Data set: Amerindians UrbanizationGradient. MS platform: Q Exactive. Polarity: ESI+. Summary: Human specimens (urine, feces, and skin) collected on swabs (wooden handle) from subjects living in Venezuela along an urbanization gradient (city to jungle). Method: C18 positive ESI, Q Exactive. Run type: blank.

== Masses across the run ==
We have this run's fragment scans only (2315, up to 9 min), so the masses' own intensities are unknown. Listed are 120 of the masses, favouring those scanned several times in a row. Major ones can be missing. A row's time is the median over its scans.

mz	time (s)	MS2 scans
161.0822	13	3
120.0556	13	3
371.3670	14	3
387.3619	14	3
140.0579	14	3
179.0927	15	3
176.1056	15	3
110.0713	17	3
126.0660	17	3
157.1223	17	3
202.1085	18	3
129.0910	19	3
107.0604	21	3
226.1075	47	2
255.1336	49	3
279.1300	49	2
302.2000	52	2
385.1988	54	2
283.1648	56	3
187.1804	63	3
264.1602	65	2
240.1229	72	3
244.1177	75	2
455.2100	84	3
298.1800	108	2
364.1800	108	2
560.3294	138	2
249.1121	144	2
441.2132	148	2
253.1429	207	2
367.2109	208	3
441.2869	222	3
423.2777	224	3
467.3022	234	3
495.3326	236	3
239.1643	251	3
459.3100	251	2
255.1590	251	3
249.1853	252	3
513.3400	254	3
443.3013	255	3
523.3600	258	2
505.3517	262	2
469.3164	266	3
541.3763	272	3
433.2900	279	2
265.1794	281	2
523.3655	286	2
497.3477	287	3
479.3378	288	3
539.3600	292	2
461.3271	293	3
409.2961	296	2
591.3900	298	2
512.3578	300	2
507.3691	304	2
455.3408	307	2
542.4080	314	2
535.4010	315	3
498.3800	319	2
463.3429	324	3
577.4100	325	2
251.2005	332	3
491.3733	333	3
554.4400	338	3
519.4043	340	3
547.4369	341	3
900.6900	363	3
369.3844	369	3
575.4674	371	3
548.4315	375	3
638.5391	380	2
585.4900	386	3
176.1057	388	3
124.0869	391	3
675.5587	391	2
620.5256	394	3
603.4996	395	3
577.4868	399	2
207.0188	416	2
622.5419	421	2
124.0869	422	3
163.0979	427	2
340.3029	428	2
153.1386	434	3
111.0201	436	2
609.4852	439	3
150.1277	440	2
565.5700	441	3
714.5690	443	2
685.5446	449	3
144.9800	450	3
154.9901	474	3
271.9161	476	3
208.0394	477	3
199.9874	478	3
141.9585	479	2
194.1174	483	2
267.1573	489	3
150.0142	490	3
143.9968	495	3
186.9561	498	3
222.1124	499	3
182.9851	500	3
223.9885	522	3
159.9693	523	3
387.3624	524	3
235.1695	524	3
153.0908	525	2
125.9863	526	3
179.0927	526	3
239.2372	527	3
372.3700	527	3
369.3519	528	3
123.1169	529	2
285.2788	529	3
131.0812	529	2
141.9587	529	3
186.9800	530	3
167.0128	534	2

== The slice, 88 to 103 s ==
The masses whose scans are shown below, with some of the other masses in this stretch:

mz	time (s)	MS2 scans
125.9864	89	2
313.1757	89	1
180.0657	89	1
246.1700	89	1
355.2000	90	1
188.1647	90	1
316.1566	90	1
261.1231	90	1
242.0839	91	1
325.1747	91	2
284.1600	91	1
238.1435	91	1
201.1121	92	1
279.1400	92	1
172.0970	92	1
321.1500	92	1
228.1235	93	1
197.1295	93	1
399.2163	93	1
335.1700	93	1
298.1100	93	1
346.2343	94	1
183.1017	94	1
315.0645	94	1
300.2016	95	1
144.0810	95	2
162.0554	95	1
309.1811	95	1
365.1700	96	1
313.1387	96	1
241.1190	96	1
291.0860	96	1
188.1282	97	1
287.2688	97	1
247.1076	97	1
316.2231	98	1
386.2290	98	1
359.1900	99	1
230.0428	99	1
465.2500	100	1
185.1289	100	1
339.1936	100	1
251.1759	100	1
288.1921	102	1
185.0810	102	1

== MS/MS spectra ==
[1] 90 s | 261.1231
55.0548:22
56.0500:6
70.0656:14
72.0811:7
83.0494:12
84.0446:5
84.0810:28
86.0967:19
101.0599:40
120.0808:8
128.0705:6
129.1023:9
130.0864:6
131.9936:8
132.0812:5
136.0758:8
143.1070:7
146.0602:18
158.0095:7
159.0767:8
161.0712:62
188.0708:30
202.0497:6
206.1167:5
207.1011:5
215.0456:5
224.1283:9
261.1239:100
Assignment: Composition C14H17N2O3+; not identified further.
Assigned peaks: 55.0548: C4H7+; 56.0500: C3H6N+; 70.0656: C4H8N+ loss of C10H9NO3; 72.0811: C4H10N+ loss of C10H7NO3; 83.0494: C5H7O+ loss of C9H10N2O2; 84.0446: C4H6NO+ loss of C10H11NO2; 84.0810: C5H10N+ loss of C9H7NO3; 86.0967: C5H12N+ loss of C9H5NO3; 101.0599: C5H9O2+ loss of C9H8N2O; 120.0808: C8H10N+ loss of C6H7NO3; 128.0705: C6H10NO2+ loss of C8H7NO; 129.1023: C6H13N2O+ loss of C8H4O2; 130.0864: C6H12NO2+ loss of C8H5NO; 132.0812: C9H10N+ loss of C5H7NO3; 136.0758: C8H10NO+ loss of C6H7NO2; 146.0602: C9H8NO+ loss of C5H9NO2; 159.0767: C6H11N2O3+ loss of C8H6; 161.0712: C9H9N2O+ loss of C5H8O2; 188.0708: C11H10NO2+ loss of C3H7NO; 202.0497: C11H8NO3+ loss of C3H9N; 206.1167: C12H16NO2+ loss of C2HNO; 207.1011: C12H15O3+ loss of C2H2N2; 261.1239: C14H17N2O3+ (precursor)

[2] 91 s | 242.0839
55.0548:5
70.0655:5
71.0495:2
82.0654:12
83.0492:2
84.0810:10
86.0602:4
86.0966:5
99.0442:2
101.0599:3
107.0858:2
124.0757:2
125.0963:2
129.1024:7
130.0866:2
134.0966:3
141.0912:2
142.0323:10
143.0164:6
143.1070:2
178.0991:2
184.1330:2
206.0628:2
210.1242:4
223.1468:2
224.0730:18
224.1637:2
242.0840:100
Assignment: Tentative formulas, best first: C11H16NO3S+ 0.77. If right, neutral C11H15NO3S, [M+H]+. Assuming C11H16NO3S+: fragments: 224.0730 C11H14NO2S+, 206.0628 C11H12NOS+, 143.1070 C8H15O2+, 143.0164 C6H7O2S+, 142.0323 C6H8NOS+, 141.0912 C8H13O2+, 134.0966 C9H12N+, 130.0866 C6H12NO2+, 125.0963 C8H13O+, 124.0757 C7H10NO+, 107.0858 C8H11+, 101.0599 C5H9O2+, 99.0442 C5H7O2+, 86.0966 C5H12N+, 86.0602 C4H8NO+, 84.0810 C5H10N+, 83.0492 C5H7O+, 82.0654 C5H8N+, 71.0495 C4H7O+, 70.0655 C4H8N+, 55.0548 C4H7+. Precursor loses H2O to 224.0730, 2 H2O to 206.0628.

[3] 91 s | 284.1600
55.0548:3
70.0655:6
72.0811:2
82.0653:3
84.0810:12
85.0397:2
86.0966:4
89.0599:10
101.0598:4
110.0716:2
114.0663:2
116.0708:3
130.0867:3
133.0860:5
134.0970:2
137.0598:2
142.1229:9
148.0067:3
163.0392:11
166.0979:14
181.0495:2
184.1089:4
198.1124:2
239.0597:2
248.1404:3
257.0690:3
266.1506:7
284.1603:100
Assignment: Best ion formula, uncertain: C13H22N3O4+. This spectrum alone may not be enough to confirm it.
Structure candidates for C13H21N3O4 [M+H]+, most likely first: Pro-Ala-Pro, CC(NC(=O)C1CCCN1)C(=O)N1CCCC1C(=O)O, p=0.25; other, p=0.75
Assigned peaks: 55.0548: C4H7+; 70.0655: C4H8N+; 72.0811: C4H10N+; 82.0653: C5H8N+; 84.0810: C5H10N+; 85.0397: C3H5N2O+ loss of C10H17NO3; 86.0966: C5H12N+ loss of C8H10N2O4; 89.0599: C4H9O2+ loss of C9H13N3O2; 101.0598: C5H9O2+ loss of C8H13N3O2; 110.0716: C5H8N3+ loss of C8H14O4; 114.0663: C4H8N3O+ loss of C9H14O3; 116.0708: C5H10NO2+ loss of C8H12N2O2; 130.0867: C6H12NO2+ loss of C7H10N2O2; 134.0970: C9H12N+ loss of C4H10N2O4; 137.0598: C8H9O2+ loss of C5H13N3O2; 142.1229: C8H16NO+ loss of C5H6N2O3; 166.0979: C8H12N3O+ loss of C5H10O3; 181.0495: C9H9O4+ loss of C4H13N3; 184.1089: C8H14N3O2+ loss of C5H8O2; 198.1124: C10H16NO3+ loss of C3H6N2O; 248.1404: C13H18N3O2+ loss of 2 H2O; 266.1506: C13H20N3O3+ loss of H2O; 284.1603: C13H22N3O4+ (precursor)

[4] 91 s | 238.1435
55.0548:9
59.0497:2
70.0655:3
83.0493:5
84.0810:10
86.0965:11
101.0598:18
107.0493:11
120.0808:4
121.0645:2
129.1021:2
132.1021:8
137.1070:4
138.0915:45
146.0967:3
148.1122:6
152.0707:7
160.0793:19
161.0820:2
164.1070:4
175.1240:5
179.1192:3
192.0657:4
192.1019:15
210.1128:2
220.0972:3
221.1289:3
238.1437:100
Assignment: Likely formula C13H19NO3 ([M+H]+, ion C13H20NO3+).
Assigned peaks: 55.0548: C4H7+ loss of C9H13NO3; 59.0497: C3H7O+ loss of C10H13NO2; 70.0655: C4H8N+ loss of C9H12O3; 83.0493: C5H7O+ loss of C8H13NO2; 84.0810: C5H10N+ loss of C8H10O3; 86.0965: C5H12N+ loss of C8H8O3; 101.0598: C5H9O2+ loss of C8H11NO; 107.0493: C7H7O+ loss of C6H13NO2; 120.0808: C8H10N+ loss of C5H10O3; 121.0645: C8H9O+ loss of C5H11NO2; 132.1021: C6H14NO2+ loss of C7H6O; 138.0915: C8H12NO+ loss of C5H8O2; 146.0967: C10H12N+ loss of C3H8O3; 148.1122: C10H14N+ loss of C3H6O3; 152.0707: C8H10NO2+ loss of C5H10O; 164.1070: C10H14NO+ loss of C3H6O2; 192.1019: C11H14NO2+ loss of C2H6O; 210.1128: C11H16NO3+ loss of C2H4; 238.1437: C13H20NO3+ (precursor)

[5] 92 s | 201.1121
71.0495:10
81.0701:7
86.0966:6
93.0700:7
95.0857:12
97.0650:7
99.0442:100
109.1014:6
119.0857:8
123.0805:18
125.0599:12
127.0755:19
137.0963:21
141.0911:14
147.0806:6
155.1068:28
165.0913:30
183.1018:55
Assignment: Likely formula C10H16O4 ([M+H]+, ion C10H17O4+).
Structure candidates for C10H16O4 [M+H]+, most likely first: 6,9-dioxo-decanoic acid, CC(=O)CCC(=O)CCCCC(=O)O, p=0.31; other, p=0.69
Assigned peaks: 71.0495: C4H7O+ loss of C6H10O3; 81.0701: C6H9+ loss of C4H8O4; 93.0700: C7H9+ loss of C3H8O4; 95.0857: C7H11+ loss of C3H6O4; 97.0650: C6H9O+ loss of C4H8O3; 99.0442: C5H7O2+ loss of C5H10O2; 109.1014: C8H13+ loss of C2H4O4; 119.0857: C9H11+; 123.0805: C8H11O+ loss of C2H6O3; 125.0599: C7H9O2+ loss of C3H8O2; 127.0755: C7H11O2+ loss of C3H6O2; 137.0963: C9H13O+ loss of CH2O2 + H2O; 141.0911: C8H13O2+ loss of C2H4O2; 147.0806: C10H11O+ loss of 3 H2O; 155.1068: C9H15O2+ loss of CH2O2; 165.0913: C10H13O2+ loss of 2 H2O; 183.1018: C10H15O3+ loss of H2O

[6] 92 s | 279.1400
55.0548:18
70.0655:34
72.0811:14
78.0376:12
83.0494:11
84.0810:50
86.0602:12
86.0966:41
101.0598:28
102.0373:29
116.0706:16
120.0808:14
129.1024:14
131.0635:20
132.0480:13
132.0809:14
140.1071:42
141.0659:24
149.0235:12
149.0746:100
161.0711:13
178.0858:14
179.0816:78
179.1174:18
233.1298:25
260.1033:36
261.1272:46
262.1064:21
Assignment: By mass alone: 72.0811 C4H10N+, 70.0655 C4H8N+, 55.0548 C4H7+.

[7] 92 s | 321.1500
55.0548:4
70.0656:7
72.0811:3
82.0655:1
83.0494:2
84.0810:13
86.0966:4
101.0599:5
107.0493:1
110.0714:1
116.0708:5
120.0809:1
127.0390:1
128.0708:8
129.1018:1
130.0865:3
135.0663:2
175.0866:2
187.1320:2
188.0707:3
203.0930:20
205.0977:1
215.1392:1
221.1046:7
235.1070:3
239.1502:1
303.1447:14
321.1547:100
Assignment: By mass alone: 120.0809 C8H10N+, 116.0708 C5H10NO2+, 86.0966 C5H12N+, 84.0810 C5H10N+, 82.0655 C5H8N+, 72.0811 C4H10N+, 70.0656 C4H8N+, 55.0548 C4H7+.

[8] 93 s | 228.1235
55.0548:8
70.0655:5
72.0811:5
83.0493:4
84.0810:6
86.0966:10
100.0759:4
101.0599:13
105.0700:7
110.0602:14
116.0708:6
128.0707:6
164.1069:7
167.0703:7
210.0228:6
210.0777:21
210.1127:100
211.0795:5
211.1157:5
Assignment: Likely formula C11H17NO4 ([M+H]+, ion C11H18NO4+). A better scan would help confirm this.
Assigned peaks: 55.0548: C4H7+ loss of C7H11NO4; 70.0655: C4H8N+ loss of C7H10O4; 72.0811: C4H10N+ loss of C7H8O4; 83.0493: C5H7O+ loss of C6H11NO3; 84.0810: C5H10N+ loss of C6H8O4; 86.0966: C5H12N+ loss of C6H6O4; 100.0759: C5H10NO+ loss of C6H8O3; 101.0599: C5H9O2+ loss of C6H9NO2; 105.0700: C8H9+ loss of C3H9NO4; 110.0602: C6H8NO+ loss of C5H10O3; 116.0708: C5H10NO2+ loss of C6H8O2; 128.0707: C6H10NO2+ loss of C5H8O2; 164.1069: C10H14NO+ loss of CH2O2 + H2O; 167.0703: C9H11O3+ loss of C2H7NO; 210.1127: C11H16NO3+ loss of H2O

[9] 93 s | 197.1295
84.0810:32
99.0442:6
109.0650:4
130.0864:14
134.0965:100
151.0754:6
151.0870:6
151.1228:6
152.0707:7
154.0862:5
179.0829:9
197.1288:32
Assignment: [M+H]+ of C10H16N2O2; a weak lead is alpha-Amino-1H-pyrrole-1-hexanoic acid, NC(CCCCn1cccc1)C(=O)O or something close to it.
Structure candidates for C10H16N2O2 [M+H]+, most likely first: alpha-Amino-1H-pyrrole-1-hexanoic acid, NC(CCCCn1cccc1)C(=O)O, p=0.21; Amyclenomycin, NC1C=CC(CCC(N)C(=O)O)C=C1, p=0.03; other, p=0.76
Assigned peaks: 84.0810: C5H10N+ loss of C5H7NO2; 99.0442: C5H7O2+ loss of C5H10N2; 109.0650: C7H9O+ loss of C3H8N2O; 130.0864: C6H12NO2+ loss of C4H5N; 134.0965: C9H12N+ loss of CH5NO2; 151.0754: C9H11O2+ loss of CH6N2; 151.0870: C8H11N2O+ loss of C2H6O; 151.1228: C9H15N2+ loss of CH2O2; 152.0707: C8H10NO2+ loss of C2H7N; 154.0862: C8H12NO2+ loss of C2H5N; 197.1288: C10H17N2O2+ (precursor)

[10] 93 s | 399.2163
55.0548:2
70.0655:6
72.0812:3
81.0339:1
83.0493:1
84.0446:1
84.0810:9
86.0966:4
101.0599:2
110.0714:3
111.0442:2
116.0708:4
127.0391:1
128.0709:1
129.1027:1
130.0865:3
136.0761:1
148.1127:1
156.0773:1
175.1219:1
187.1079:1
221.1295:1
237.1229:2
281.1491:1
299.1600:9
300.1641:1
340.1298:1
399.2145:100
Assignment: By mass alone: 148.1127 C10H14N+, 129.1027 C6H13N2O+, 116.0708 C5H10NO2+, 86.0966 C5H12N+, 84.0810 C5H10N+, 84.0446 C4H6NO+, 72.0812 C4H10N+, 70.0655 C4H8N+, 55.0548 C4H7+.

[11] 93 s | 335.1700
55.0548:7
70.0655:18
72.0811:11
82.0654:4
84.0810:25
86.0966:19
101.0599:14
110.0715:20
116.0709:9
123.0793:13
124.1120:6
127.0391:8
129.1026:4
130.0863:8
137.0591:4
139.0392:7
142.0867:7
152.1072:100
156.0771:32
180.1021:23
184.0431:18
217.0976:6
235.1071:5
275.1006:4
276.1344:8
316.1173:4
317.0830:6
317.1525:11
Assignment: Tentative formulas, best first: C16H23N4O4+ 0.25. By mass alone: 124.1120 C8H14N+, 116.0709 C5H10NO2+, 86.0966 C5H12N+, 84.0810 C5H10N+, 72.0811 C4H10N+, 70.0655 C4H8N+, 55.0548 C4H7+.

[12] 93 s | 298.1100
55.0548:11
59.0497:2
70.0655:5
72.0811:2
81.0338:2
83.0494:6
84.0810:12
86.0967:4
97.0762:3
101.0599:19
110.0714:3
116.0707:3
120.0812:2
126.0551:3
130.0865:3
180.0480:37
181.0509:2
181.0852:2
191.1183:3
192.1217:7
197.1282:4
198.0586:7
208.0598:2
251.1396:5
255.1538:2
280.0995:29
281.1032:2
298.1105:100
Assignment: Tentative formulas, best first: C14H20NO4S+ 0.35. Precursor loses H2O to 280.0995. By mass alone: 120.0812 C8H10N+, 116.0707 C5H10NO2+, 97.0762 C5H9N2+, 86.0967 C5H12N+, 84.0810 C5H10N+, 72.0811 C4H10N+, 70.0655 C4H8N+, 59.0497 C3H7O+, 55.0548 C4H7+.

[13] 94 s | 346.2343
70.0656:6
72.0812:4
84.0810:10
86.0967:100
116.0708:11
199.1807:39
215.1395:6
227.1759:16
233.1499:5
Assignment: [M+H]+ of C16H31N3O5; a weak lead is Leu-Leu-Thr, CC(C)CC(N)C(=O)NC(CC(C)C)C(=O)NC(C(=O)O)C(C)O or something close to it.
Assigned peaks: 70.0656: C4H8N+; 72.0812: C4H10N+; 84.0810: C5H10N+; 86.0967: C5H12N+; 116.0708: C5H10NO2+; 199.1807: C11H23N2O+ loss of C5H9NO4; 215.1395: C10H19N2O3+ loss of C6H13NO2; 227.1759: C12H23N2O2+ loss of C4H9NO3; 233.1499: C10H21N2O4+ loss of C6H11NO

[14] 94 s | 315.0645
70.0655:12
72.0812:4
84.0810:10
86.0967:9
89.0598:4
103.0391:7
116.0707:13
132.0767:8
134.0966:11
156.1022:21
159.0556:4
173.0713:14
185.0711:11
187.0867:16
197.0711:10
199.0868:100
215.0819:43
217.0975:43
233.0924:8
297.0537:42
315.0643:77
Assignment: Best ion formula, uncertain: C12H15N2O6S+.
Assigned peaks: 70.0655: C4H8N+; 72.0812: C4H10N+; 84.0810: C5H10N+; 89.0598: C4H9O2+; 103.0391: C4H7O3+; 116.0707: C5H10NO2+ loss of C7H5NO4S; 134.0966: C9H12N+ loss of C3H3NO6S; 159.0556: C9H7N2O+ loss of C3H8O5S; 173.0713: C10H9N2O+ loss of C2H6O5S; 185.0711: C11H9N2O+; 187.0867: C11H11N2O+ loss of CH4O5S; 215.0819: C12H11N2O2+; 217.0975: C12H13N2O2+ loss of H2O4S; 233.0924: C12H13N2O3+ loss of H2O3S; 297.0537: C12H13N2O5S+ loss of H2O; 315.0643: C12H15N2O6S+ (precursor)

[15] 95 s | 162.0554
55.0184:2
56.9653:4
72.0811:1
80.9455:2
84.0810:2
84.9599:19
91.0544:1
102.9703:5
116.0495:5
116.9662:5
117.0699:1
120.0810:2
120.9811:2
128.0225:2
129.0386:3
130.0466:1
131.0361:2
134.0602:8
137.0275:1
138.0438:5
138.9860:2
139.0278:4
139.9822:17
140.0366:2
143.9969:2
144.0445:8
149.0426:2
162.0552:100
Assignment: Best ion formula, uncertain: C9H8NO2+.

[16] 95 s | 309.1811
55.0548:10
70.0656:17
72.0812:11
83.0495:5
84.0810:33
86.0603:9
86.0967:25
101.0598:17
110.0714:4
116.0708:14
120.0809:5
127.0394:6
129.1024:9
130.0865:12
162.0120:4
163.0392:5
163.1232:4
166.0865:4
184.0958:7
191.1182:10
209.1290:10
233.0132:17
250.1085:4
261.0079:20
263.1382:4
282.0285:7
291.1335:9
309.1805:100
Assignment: Best ion formula, uncertain: C16H25N2O4+. A better scan would help confirm this.
Assigned peaks: 55.0548: C4H7+; 70.0656: C4H8N+; 72.0812: C4H10N+; 83.0495: C5H7O+; 84.0810: C5H10N+; 86.0603: C4H8NO+; 86.0967: C5H12N+; 101.0598: C5H9O2+; 116.0708: C5H10NO2+ loss of C11H15NO2; 120.0809: C8H10N+ loss of C8H15NO4; 127.0394: C6H7O3+ loss of C10H18N2O; 129.1024: C6H13N2O+ loss of C10H12O3; 130.0865: C6H12NO2+ loss of C10H13NO2; 163.0392: C9H7O3+ loss of C7H18N2O; 163.1232: C10H15N2+ loss of C6H10O4; 166.0865: C9H12NO2+ loss of C7H13NO2; 184.0958: C9H14NO3+ loss of C7H11NO; 191.1182: C11H15N2O+ loss of C5H10O3; 209.1290: C11H17N2O2+ loss of C5H8O2; 250.1085: C13H16NO4+ loss of C3H9N; 263.1382: C14H19N2O3+ loss of C2H6O; 309.1805: C16H25N2O4+ (precursor)

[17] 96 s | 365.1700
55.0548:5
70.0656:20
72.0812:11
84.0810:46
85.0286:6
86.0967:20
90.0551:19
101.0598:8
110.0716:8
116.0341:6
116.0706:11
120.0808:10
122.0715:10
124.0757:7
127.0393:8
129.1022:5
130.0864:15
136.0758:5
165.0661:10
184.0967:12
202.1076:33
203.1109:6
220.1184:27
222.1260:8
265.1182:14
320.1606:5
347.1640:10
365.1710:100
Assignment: Likely formula C18H24N2O6 ([M+H]+, ion C18H25N2O6+).
Assigned peaks: 55.0548: C4H7+; 70.0656: C4H8N+; 72.0812: C4H10N+; 84.0810: C5H10N+; 85.0286: C4H5O2+; 86.0967: C5H12N+; 90.0551: C3H8NO2+; 101.0598: C5H9O2+; 116.0341: C4H6NO3+; 116.0706: C5H10NO2+; 120.0808: C8H10N+; 124.0757: C7H10NO+; 127.0393: C6H7O3+; 129.1022: C6H13N2O+; 130.0864: C6H12NO2+; 136.0758: C8H10NO+; 165.0661: C8H9N2O2+; 184.0967: C9H14NO3+ loss of C9H11NO3; 202.1076: C9H16NO4+ loss of C9H9NO2; 220.1184: C9H18NO5+ loss of C9H7NO; 222.1260: C13H18O3+•; 265.1182: C13H17N2O4+ loss of C5H8O2; 365.1710: C18H25N2O6+ (precursor)

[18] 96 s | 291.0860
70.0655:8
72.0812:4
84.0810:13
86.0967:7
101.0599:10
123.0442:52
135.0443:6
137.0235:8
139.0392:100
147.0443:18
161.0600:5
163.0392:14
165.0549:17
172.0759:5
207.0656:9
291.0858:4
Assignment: By mass alone: 86.0967 C5H12N+, 84.0810 C5H10N+, 70.0655 C4H8N+.

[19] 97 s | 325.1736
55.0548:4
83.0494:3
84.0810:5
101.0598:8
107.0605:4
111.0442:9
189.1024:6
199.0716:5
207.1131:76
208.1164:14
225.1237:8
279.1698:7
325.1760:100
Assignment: Tentative formulas, best first: C16H25N2O5+ 0.81; C14H26N2NaO5+ 0.15. If right, neutral C16H24N2O5, [M+H]+. Assuming C16H25N2O5+: assigned ions: 279.1698 C15H23N2O3+, 225.1237 C11H17N2O3+, 207.1131 C11H15N2O2+, 199.0716 C8H11N2O4+, 189.1024 C11H13N2O+, 111.0442 C6H7O2+, 107.0605 C6H7N2+, 101.0598 C5H9O2+, 84.0810 C5H10N+, 83.0494 C5H7O+, 55.0548 C4H7+.

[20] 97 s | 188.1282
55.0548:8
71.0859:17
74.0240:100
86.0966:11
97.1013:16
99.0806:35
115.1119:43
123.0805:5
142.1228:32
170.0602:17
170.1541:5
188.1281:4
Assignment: Tentatively 2-amino-4-oxononanoic acid, CCCCCC(=O)CC(N)C(=O)O (C9H17NO3, [M+H]+). Class: Carboxylic acids and derivatives.
Structure candidates for C9H17NO3 [M+H]+, most likely first: 2-amino-4-oxononanoic acid, CCCCCC(=O)CC(N)C(=O)O, p=0.69; other, p=0.31
Assigned peaks: 55.0548: C4H7+ loss of C5H11NO3; 71.0859: C5H11+ loss of C4H7NO3; 74.0240: C2H4NO2+ loss of C7H14O; 86.0966: C5H12N+ loss of C4H6O3; 97.1013: C7H13+ loss of C2H5NO3; 99.0806: C6H11O+ loss of C3H7NO2; 115.1119: C7H15O+ loss of C2H3NO2; 123.0805: C8H11O+; 142.1228: C8H16NO+ loss of CH2O2; 188.1281: C9H18NO3+ (precursor)

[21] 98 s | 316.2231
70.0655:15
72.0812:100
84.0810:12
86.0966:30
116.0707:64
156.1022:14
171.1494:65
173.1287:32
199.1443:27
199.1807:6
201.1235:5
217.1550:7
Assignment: [M+H]+ of C15H29N3O4; a weak lead is CC(C)C(N)C(=O)NC(C(=O)NC(C(=O)O)C(C)C)C(C)C or something close to it.
Assigned peaks: 70.0655: C4H8N+; 72.0812: C4H10N+; 84.0810: C5H10N+; 86.0966: C5H12N+; 116.0707: C5H10NO2+; 156.1022: C8H14NO2+ loss of C7H16N2O2; 171.1494: C9H19N2O+ loss of C6H11NO3; 173.1287: C8H17N2O2+ loss of C7H13NO2; 199.1443: C10H19N2O2+ loss of C5H11NO2; 199.1807: C11H23N2O+ loss of C4H7NO3; 201.1235: C9H17N2O3+ loss of C6H13NO; 217.1550: C10H21N2O3+ loss of C5H9NO

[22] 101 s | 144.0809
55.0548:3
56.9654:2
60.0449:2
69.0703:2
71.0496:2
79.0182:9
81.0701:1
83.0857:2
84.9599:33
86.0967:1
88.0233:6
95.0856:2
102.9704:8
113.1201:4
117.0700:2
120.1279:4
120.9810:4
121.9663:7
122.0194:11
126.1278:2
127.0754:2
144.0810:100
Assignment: Best ion formula, uncertain: C10H10N+. A better scan would help confirm this.

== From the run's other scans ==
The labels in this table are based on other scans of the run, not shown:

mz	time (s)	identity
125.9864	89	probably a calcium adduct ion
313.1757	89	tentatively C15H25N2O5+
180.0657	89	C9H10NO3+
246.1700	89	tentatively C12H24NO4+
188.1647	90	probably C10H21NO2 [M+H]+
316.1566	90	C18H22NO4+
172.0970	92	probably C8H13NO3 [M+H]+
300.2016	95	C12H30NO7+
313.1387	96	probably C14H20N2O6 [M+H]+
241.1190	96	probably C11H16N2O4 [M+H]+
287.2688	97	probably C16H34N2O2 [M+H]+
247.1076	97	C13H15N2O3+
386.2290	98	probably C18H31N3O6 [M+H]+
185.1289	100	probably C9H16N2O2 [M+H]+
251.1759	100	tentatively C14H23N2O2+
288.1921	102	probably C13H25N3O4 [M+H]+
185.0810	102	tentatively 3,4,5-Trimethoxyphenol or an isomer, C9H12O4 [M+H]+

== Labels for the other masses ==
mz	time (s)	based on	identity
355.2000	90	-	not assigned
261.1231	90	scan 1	C14H17N2O3+
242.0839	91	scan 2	not assigned
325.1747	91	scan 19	not assigned
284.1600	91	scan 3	tentatively C13H22N3O4+
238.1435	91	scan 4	probably C13H19NO3 [M+H]+
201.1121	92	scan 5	probably C10H16O4 [M+H]+
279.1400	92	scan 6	not assigned
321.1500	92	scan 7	not assigned
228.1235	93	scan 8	probably C11H17NO4 [M+H]+
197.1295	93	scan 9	tentatively alpha-Amino-1H-pyrrole-1-hexanoic acid or an isomer, C10H16N2O2 [M+H]+
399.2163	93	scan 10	not assigned
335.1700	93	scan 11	not assigned
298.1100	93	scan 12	not assigned
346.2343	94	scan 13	tentatively Leu-Leu-Thr or an isomer, C16H31N3O5 [M+H]+
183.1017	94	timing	probably [M+H-H2O]+ of the molecule that gives 201.1121 (C10H16O4)
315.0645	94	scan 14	tentatively C12H15N2O6S+
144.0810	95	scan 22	tentatively C10H10N+
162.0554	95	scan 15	tentatively C9H8NO2+
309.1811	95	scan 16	tentatively C16H25N2O4+
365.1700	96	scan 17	probably C18H24N2O6 [M+H]+
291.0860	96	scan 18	not assigned
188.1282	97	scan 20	tentatively 2-amino-4-oxononanoic acid, C9H17NO3 [M+H]+
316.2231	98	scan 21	tentatively CC(C)C(N)C(=O)NC(C(=O)NC(C(=O)O)C(C)C)C(C)C or an isomer, C15H29N3O4 [M+H]+
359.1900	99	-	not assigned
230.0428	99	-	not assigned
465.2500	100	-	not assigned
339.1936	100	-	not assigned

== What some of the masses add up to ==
- At 92 s, 2 masses probably come from one molecule, C10H16O4: 201.1121 [M+H]+ and 183.1017 [M+H-H2O]+.